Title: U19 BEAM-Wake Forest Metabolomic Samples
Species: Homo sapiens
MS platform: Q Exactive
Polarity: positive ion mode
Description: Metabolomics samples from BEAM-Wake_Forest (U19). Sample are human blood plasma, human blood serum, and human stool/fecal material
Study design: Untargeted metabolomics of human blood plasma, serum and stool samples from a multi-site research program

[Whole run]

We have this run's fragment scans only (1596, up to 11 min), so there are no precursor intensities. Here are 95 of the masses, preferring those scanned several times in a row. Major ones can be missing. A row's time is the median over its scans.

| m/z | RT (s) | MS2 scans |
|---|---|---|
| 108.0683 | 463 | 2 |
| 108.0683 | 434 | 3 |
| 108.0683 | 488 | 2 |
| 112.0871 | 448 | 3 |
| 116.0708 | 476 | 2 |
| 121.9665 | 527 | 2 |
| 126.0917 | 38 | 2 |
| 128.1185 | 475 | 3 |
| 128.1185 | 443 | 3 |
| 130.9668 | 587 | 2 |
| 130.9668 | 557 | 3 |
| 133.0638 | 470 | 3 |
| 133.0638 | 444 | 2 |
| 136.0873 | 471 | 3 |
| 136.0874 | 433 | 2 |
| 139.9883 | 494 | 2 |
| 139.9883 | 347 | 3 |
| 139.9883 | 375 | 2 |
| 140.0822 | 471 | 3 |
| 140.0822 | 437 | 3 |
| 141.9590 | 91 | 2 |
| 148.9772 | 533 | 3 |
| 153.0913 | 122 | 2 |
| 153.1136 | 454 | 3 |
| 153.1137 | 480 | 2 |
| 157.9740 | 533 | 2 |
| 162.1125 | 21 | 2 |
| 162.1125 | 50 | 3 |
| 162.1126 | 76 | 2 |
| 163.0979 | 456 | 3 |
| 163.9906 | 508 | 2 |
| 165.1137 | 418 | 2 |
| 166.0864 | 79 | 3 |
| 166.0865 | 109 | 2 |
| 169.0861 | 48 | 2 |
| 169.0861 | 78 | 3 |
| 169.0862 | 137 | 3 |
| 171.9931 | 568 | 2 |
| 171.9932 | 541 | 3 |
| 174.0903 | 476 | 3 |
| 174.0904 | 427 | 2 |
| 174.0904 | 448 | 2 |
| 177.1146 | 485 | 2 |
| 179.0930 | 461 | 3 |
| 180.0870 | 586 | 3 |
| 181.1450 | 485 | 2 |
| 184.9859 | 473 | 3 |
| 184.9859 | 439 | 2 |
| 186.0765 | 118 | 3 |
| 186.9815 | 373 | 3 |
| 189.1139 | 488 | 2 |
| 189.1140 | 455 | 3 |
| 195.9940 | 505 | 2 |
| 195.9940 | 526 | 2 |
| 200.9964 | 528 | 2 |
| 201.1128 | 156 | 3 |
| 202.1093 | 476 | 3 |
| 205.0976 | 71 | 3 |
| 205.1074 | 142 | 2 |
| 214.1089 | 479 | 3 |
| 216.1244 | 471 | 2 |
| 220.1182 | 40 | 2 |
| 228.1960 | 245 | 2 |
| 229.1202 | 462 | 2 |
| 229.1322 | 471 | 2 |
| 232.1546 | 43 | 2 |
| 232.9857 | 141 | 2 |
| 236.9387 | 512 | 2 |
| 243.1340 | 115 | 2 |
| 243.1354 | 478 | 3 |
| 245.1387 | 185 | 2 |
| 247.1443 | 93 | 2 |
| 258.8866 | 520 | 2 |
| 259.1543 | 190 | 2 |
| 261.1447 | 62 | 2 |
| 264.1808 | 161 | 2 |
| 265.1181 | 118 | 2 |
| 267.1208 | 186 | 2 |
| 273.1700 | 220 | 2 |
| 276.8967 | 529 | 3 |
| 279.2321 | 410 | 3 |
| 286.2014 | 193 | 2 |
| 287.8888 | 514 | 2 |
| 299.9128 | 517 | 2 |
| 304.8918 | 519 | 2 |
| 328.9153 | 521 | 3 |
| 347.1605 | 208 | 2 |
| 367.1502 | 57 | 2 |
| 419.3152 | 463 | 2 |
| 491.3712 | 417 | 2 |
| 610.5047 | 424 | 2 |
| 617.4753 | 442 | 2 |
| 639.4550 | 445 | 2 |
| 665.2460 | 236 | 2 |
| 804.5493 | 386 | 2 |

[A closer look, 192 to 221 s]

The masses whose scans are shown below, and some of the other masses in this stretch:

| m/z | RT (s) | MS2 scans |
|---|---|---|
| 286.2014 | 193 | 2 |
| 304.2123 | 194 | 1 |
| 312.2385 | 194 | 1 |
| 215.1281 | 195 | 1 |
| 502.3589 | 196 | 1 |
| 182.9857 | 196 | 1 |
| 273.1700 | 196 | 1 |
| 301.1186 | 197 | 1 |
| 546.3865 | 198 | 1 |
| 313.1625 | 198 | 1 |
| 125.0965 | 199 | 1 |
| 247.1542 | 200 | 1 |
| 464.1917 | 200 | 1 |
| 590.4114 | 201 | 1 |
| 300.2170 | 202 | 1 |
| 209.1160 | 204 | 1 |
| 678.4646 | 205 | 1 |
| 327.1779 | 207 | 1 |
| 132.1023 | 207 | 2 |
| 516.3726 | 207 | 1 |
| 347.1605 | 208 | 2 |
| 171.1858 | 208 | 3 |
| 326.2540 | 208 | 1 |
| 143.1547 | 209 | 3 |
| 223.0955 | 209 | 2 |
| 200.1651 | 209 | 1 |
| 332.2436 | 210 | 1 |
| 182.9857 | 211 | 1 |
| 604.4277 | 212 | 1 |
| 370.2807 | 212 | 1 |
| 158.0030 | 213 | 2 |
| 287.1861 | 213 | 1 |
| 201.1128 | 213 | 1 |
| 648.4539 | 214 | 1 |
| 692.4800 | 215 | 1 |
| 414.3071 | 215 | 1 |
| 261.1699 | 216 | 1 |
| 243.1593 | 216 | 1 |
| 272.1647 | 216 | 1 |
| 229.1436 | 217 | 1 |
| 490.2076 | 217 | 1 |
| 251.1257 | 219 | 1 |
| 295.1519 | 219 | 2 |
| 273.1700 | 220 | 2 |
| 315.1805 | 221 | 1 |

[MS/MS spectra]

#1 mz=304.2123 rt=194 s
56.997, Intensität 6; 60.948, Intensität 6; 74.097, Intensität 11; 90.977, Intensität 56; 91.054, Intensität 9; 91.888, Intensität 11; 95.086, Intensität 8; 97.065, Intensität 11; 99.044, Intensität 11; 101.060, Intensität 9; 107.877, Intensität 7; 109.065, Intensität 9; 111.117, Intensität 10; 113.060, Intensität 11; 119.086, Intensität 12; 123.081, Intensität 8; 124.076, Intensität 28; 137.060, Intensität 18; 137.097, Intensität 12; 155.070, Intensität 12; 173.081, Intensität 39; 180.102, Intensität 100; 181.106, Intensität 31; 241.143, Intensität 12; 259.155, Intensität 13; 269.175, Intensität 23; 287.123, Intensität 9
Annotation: Composition C15H30NO5+; not identified further. Another ion of the same compound would help confirm this.
Peaks:
- 56.997: C2HO2+
- 91.054: C7H7+
- 95.086: C7H11+
- 97.065: C6H9O+
- 99.044: C5H7O2+
- 101.060: C5H9O2+
- 109.065: C7H9O+
- 111.117: C8H15+
- 113.060: C6H9O2+
- 119.086: C9H11+
- 123.081: C8H11O+
- 137.060: C8H9O2+
- 137.097: C9H13O+
- 155.070: C8H11O3+
- 173.081: C8H13O4+
- 241.143: C13H21O4+
- 259.155: C13H23O5+ (C2H7N lost)
- 269.175: C15H25O4+ (H2O + NH3 lost)

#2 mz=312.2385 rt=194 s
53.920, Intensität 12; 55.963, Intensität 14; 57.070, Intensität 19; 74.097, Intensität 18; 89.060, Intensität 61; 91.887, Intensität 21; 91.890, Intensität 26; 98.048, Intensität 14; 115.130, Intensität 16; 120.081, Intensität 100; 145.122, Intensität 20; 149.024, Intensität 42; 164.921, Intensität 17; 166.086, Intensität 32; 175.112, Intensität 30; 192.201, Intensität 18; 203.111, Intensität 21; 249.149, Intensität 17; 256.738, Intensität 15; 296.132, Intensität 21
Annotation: Composition C14H34NO6+; not identified further. A better scan would help confirm this.

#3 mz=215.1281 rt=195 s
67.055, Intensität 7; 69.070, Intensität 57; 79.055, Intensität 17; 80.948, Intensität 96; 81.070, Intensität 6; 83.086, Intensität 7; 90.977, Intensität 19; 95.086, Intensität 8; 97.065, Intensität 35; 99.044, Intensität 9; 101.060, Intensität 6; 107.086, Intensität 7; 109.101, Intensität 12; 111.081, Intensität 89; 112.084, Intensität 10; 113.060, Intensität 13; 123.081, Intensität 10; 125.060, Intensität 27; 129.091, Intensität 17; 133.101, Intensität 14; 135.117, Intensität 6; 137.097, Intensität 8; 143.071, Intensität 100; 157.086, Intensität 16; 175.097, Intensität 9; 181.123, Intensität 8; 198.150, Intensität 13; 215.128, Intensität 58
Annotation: Ion C11H19O4+, likely [M+H]+ of C11H18O4; structure open.
Peaks:
- 67.055: C5H7+
- 69.070: C5H9+
- 79.055: C6H7+
- 81.070: C6H9+
- 83.086: C6H11+
- 95.086: C7H11+
- 97.065: C6H9O+
- 99.044: C5H7O2+
- 101.060: C5H9O2+
- 107.086: C8H11+
- 109.101: C8H13+
- 111.081: C7H11O+
- 113.060: C6H9O2+
- 123.081: C8H11O+ (C3H8O3 lost)
- 125.060: C7H9O2+ (C4H10O2 lost)
- 129.091: C7H13O2+ (C4H6O2 lost)
- 133.101: C10H13+
- 135.117: C10H15+ (CH4O4 lost)
- 137.097: C9H13O+ (C2H6O3 lost)
- 143.071: C7H11O3+ (C4H8O lost)
- 157.086: C8H13O3+ (C3H6O lost)
- 175.097: C8H15O4+ (C3H4 lost)
- 215.128: C11H19O4+ precursor

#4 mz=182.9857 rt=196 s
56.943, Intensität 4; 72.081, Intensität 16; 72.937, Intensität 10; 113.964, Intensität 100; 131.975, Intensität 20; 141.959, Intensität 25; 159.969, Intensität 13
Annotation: Reads as inorganic or metal-containing ion.

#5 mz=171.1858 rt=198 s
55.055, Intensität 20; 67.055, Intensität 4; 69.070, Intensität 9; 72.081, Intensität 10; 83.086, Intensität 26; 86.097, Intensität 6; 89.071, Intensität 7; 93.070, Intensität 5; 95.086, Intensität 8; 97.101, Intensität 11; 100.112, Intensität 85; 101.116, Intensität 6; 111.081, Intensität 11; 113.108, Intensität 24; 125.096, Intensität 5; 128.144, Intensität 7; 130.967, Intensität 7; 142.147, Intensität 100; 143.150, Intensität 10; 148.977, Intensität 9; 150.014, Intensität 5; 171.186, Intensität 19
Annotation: Ion C10H23N2+, likely [M+H]+ of C10H22N2; structure open.
Peaks:
- 55.055: C4H7+
- 67.055: C5H7+
- 69.070: C5H9+
- 72.081: C4H10N+ (C6H13N lost)
- 83.086: C6H11+ (C4H12N2 lost)
- 86.097: C5H12N+ (C5H11N lost)
- 93.070: C7H9+
- 97.101: C7H13+ (C3H10N2 lost)
- 100.112: C6H14N+ (C4H9N lost)
- 113.108: C6H13N2+ (C4H10 lost)
- 128.144: C8H18N+ (C2H5N lost)
- 171.186: C10H23N2+ precursor

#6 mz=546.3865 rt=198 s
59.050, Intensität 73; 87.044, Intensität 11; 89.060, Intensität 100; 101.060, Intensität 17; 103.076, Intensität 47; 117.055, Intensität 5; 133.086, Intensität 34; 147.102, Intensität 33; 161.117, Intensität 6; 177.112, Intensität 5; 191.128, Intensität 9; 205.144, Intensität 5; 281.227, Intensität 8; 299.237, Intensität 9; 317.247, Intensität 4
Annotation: Tentative composition C25H56NO11+.
Chance of each structure for C25H52O11 [M+NH4]+:
- CCCCOCCOCCOCCOCCOCCOCCOCCOCCOCCOCCOC (0.24)
- something else (0.76)
Peaks:
- 59.050: C3H7O+
- 87.044: C4H7O2+
- 89.060: C4H9O2+
- 101.060: C5H9O2+
- 103.076: C5H11O2+
- 117.055: C5H9O3+
- 133.086: C6H13O3+
- 147.102: C7H15O3+
- 161.117: C8H17O3+
- 177.112: C8H17O4+
- 191.128: C9H19O4+
- 205.144: C10H21O4+
- 281.227: C21H29+
- 299.237: C21H31O+

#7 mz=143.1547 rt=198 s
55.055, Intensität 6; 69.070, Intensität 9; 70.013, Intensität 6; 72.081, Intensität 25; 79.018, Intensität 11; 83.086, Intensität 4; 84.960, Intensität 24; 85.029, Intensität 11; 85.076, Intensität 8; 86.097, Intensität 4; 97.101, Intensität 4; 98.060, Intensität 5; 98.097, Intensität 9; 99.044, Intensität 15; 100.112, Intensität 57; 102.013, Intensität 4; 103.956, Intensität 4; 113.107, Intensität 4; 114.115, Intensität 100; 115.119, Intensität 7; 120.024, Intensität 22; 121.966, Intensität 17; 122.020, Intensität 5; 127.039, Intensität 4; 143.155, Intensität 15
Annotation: Ion C8H19N2+, likely [M+H]+ of C8H18N2; structure open.
Peaks:
- 55.055: C4H7+ (C4H12N2 lost)
- 69.070: C5H9+ (C3H10N2 lost)
- 72.081: C4H10N+ (C4H9N lost)
- 83.086: C6H11+ (C2H8N2 lost)
- 85.076: C4H9N2+ (C4H10 lost)
- 86.097: C5H12N+ (C3H7N lost)
- 97.101: C7H13+ (CH6N2 lost)
- 98.097: C6H12N+ (C2H7N lost)
- 100.112: C6H14N+ (C2H5N lost)
- 113.107: C6H13N2+ (C2H6 lost)
- 143.155: C8H19N2+ precursor

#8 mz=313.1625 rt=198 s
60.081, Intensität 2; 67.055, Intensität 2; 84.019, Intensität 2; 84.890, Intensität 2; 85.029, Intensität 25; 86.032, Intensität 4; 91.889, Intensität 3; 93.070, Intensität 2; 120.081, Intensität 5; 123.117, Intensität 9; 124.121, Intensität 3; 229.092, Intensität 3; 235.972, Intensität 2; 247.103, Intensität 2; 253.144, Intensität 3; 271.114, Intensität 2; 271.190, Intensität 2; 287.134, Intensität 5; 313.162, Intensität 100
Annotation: Low-mass fragments fit 123.117 C9H15+, 120.081 C8H10N+, 93.070 C7H9+, 85.029 C4H5O2+, 67.055 C5H7+, 60.081 C3H10N+. Possible markers: 120.081 (phenylalanine immonium), 85.029 (the acylcarnitine marker).

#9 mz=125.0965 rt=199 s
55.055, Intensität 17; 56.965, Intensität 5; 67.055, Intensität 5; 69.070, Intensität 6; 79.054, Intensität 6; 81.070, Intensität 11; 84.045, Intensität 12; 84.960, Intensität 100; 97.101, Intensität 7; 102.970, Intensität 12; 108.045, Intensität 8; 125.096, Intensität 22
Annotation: Ion C8H13O+, likely [M+H]+ of C8H12O; structure open. Much of the strong signal is not assigned to this ion.

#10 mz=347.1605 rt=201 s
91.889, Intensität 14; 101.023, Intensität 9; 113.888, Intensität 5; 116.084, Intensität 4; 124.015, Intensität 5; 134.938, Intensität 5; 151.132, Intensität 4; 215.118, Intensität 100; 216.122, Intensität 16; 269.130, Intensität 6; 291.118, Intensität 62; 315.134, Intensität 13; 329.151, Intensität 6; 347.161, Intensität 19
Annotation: Mass differences fit CH4O to 315.134, C5H8O4 to 215.118. Low-mass fragments fit 101.023 C4H5O3+.

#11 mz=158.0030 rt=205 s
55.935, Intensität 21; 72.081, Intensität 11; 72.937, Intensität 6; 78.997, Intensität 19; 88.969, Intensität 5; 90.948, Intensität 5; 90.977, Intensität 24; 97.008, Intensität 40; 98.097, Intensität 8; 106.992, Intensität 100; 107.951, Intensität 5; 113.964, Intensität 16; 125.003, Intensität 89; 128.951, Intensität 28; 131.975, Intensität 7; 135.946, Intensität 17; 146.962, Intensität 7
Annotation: Reads as inorganic or metal-containing ion. A better scan would help confirm this.

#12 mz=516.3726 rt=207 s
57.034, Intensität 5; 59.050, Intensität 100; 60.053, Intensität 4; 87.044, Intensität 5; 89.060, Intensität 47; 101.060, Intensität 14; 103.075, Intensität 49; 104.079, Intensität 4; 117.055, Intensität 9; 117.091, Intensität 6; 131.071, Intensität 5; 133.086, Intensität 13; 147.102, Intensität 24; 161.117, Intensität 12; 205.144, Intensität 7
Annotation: Low-mass fragments fit 161.117 C8H17O3+, 147.102 C7H15O3+, 133.086 C6H13O3+, 131.071 C6H11O3+, 117.091 C6H13O2+, 117.055 C5H9O3+, 103.075 C5H11O2+, 101.060 C5H9O2+, 89.060 C4H9O2+, 59.050 C3H7O+. Possible markers: 89.060 (polyethylene glycol unit).

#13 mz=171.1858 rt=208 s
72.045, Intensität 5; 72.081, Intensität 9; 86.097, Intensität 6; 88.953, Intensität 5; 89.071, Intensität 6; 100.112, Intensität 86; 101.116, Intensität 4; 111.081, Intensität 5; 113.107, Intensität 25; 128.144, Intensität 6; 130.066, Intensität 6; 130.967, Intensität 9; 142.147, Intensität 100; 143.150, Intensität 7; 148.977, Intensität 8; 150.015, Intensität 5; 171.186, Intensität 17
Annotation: Ion C10H23N2+, likely [M+H]+ of C10H22N2; structure open.
Chance of each structure for C10H22N2 [M+H]+:
- N,N,N',N'-tetraethylethene-1,2-diamine, CCN(C=CN(CC)CC)CC (0.17)
- something else (0.83)
Peaks:
- 72.081: C4H10N+ (C6H13N lost)
- 86.097: C5H12N+ (C5H11N lost)
- 100.112: C6H14N+ (C4H9N lost)
- 113.107: C6H13N2+ (C4H10 lost)
- 128.144: C8H18N+ (C2H5N lost)
- 171.186: C10H23N2+ precursor

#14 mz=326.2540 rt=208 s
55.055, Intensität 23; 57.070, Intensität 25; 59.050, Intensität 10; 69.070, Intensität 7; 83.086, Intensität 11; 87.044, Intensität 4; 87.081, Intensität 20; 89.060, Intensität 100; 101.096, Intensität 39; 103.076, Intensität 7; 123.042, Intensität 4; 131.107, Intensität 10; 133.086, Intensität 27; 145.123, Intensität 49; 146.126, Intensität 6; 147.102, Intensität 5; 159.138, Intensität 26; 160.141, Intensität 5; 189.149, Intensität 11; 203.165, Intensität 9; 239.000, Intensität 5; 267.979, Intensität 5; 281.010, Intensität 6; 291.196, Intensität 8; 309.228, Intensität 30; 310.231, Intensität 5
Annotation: Ion C15H36NO6+, likely [M+NH4]+ of C15H32O6; structure open. Likely class: Organooxygen compounds.
Chance of each structure for C15H32O6 [M+NH4]+:
- CCCCOCCOCCCOCCOCCOCCO (in silico) (0.12)
- something else (0.88)
Peaks:
- 55.055: C4H7+
- 57.070: C4H9+
- 59.050: C3H7O+
- 69.070: C5H9+
- 83.086: C6H11+
- 87.044: C4H7O2+
- 87.081: C5H11O+
- 89.060: C4H9O2+
- 101.096: C6H13O+
- 103.076: C5H11O2+
- 131.107: C7H15O2+
- 133.086: C6H13O3+
- 145.123: C8H17O2+
- 147.102: C7H15O3+
- 159.138: C9H19O2+
- 309.228: C15H33O6+ (NH3 lost)

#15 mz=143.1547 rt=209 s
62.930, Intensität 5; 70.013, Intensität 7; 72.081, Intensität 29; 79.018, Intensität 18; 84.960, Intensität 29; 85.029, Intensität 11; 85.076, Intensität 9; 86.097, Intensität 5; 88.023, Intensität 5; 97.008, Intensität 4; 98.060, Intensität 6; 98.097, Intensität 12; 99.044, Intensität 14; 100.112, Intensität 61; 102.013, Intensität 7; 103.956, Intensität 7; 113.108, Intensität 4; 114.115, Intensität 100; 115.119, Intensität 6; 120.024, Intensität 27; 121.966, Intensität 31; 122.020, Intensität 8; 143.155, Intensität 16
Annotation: Ion C8H19N2+, likely [M+H]+ of C8H18N2; structure open.
Peaks:
- 72.081: C4H10N+ (C4H9N lost)
- 85.076: C4H9N2+ (C4H10 lost)
- 86.097: C5H12N+ (C3H7N lost)
- 98.097: C6H12N+ (C2H7N lost)
- 100.112: C6H14N+ (C2H5N lost)
- 113.108: C6H13N2+ (C2H6 lost)
- 143.155: C8H19N2+ precursor

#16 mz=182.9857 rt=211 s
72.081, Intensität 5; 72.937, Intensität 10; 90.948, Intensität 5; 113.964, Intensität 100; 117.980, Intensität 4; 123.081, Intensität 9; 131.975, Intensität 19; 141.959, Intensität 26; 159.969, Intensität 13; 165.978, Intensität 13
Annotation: Reads as inorganic or metal-containing ion.

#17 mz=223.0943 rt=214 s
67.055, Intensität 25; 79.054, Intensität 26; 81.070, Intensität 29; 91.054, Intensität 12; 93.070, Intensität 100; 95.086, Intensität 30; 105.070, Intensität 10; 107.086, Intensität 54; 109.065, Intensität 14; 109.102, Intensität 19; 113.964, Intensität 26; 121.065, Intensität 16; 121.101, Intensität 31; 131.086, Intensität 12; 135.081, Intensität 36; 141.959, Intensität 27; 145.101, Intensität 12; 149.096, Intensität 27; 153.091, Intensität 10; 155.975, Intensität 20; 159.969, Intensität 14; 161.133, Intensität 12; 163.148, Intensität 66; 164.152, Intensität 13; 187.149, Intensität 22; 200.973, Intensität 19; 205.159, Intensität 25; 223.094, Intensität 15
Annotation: Composition C10H16NaO4+; not identified further. Another ion of the same compound would help confirm this.
Peaks:
- 67.055: C5H7+
- 79.054: C6H7+
- 81.070: C6H9+
- 91.054: C7H7+
- 93.070: C7H9+
- 95.086: C7H11+
- 105.070: C8H9+
- 107.086: C8H11+
- 109.065: C7H9O+
- 109.102: C8H13+
- 121.065: C8H9O+
- 121.101: C9H13+
- 131.086: C10H11+
- 135.081: C9H11O+
- 149.096: C10H13O+
- 153.091: C9H13O2+ (CH3NaO2 lost)
- 223.094: C10H16NaO4+ precursor

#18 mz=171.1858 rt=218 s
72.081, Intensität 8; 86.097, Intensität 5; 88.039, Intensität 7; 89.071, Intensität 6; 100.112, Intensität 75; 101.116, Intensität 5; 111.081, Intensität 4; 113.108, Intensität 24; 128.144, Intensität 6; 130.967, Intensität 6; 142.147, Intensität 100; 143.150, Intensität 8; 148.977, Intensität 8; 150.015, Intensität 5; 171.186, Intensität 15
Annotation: Ion C10H23N2+, likely [M+H]+ of C10H22N2; structure open.
Chance of each structure for C10H22N2 [M+H]+:
- N,N,N',N'-tetraethylethene-1,2-diamine, CCN(C=CN(CC)CC)CC (0.17)
- something else (0.83)
Peaks:
- 72.081: C4H10N+ (C6H13N lost)
- 86.097: C5H12N+ (C5H11N lost)
- 100.112: C6H14N+ (C4H9N lost)
- 113.108: C6H13N2+ (C4H10 lost)
- 128.144: C8H18N+ (C2H5N lost)
- 171.186: C10H23N2+ precursor

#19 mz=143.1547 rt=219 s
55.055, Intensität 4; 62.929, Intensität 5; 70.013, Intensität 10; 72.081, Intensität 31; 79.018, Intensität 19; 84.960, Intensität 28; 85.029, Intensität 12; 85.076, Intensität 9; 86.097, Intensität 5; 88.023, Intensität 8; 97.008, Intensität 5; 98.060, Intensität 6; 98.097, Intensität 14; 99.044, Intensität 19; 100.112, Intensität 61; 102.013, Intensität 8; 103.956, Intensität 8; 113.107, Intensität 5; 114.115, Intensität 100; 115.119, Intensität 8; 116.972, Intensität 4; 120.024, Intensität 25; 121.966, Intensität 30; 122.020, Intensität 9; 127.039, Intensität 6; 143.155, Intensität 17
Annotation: Ion C8H19N2+, likely [M+H]+ of C8H18N2; structure open.
Peaks:
- 55.055: C4H7+ (C4H12N2 lost)
- 72.081: C4H10N+ (C4H9N lost)
- 85.076: C4H9N2+ (C4H10 lost)
- 86.097: C5H12N+ (C3H7N lost)
- 98.097: C6H12N+ (C2H7N lost)
- 100.112: C6H14N+ (C2H5N lost)
- 113.107: C6H13N2+ (C2H6 lost)
- 143.155: C8H19N2+ precursor

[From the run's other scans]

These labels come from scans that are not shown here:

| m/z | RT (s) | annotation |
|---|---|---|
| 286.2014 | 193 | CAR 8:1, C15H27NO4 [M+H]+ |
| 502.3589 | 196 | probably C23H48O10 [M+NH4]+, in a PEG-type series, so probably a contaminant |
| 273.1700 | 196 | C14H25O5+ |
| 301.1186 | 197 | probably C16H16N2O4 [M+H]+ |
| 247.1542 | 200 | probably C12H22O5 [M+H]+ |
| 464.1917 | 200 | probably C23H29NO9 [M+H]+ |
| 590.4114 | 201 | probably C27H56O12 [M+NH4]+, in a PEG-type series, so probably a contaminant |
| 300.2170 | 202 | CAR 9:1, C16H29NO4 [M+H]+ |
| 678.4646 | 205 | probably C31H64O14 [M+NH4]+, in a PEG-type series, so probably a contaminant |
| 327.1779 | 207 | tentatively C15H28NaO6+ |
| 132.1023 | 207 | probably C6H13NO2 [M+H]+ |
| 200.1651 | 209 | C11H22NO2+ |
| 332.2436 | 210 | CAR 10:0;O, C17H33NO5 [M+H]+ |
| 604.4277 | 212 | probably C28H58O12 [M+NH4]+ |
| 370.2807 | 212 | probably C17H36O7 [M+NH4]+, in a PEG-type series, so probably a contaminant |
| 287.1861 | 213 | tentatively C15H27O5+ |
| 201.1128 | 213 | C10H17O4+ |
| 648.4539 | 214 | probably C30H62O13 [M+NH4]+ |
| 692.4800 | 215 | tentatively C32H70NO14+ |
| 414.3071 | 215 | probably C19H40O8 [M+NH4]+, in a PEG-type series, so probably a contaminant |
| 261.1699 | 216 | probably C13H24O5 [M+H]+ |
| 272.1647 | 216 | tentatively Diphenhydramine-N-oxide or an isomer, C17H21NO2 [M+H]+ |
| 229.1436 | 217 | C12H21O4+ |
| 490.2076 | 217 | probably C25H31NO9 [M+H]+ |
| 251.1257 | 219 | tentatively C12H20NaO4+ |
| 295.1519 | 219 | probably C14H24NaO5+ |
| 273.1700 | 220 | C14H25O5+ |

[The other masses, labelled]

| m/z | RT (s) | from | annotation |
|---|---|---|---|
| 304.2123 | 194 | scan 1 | probably C15H30NO5+ |
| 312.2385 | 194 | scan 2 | probably C14H34NO6+, in a PEG-type series, so probably a contaminant |
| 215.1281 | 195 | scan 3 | probably C11H18O4 [M+H]+ |
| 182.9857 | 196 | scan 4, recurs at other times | probably an inorganic or metal-containing ion (perhaps background, or a peak's tail) |
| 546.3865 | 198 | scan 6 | tentatively C25H56NO11+, in a PEG-type series, so probably a contaminant |
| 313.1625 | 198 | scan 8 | unassigned |
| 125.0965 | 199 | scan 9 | probably C8H12O [M+H]+ (the spectrum may be mixed) |
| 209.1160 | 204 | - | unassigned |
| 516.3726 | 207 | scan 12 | unassigned |
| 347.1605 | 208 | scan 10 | unassigned |
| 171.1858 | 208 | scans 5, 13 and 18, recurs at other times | probably C10H22N2 [M+H]+ (perhaps background, or a peak's tail) |
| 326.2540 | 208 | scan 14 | probably C15H32O6 [M+NH4]+, in a PEG-type series, so probably a contaminant |
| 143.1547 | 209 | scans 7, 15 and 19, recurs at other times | probably C8H18N2 [M+H]+ (perhaps background, or a peak's tail) |
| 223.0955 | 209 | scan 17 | probably C10H16NaO4+ |
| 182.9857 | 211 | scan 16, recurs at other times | probably an inorganic or metal-containing ion (perhaps background, or a peak's tail) |
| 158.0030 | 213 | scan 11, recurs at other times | probably an inorganic or metal-containing ion (perhaps background, or a peak's tail) |
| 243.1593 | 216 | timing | probably [M+H-H2O]+ of the molecule that gives 261.1699 (C13H24O5) |
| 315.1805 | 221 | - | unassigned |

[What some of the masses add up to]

- At 216 s, 2 masses probably come from one molecule, C13H24O5: 261.1699 [M+H]+ and 243.1593 [M+H-H2O]+.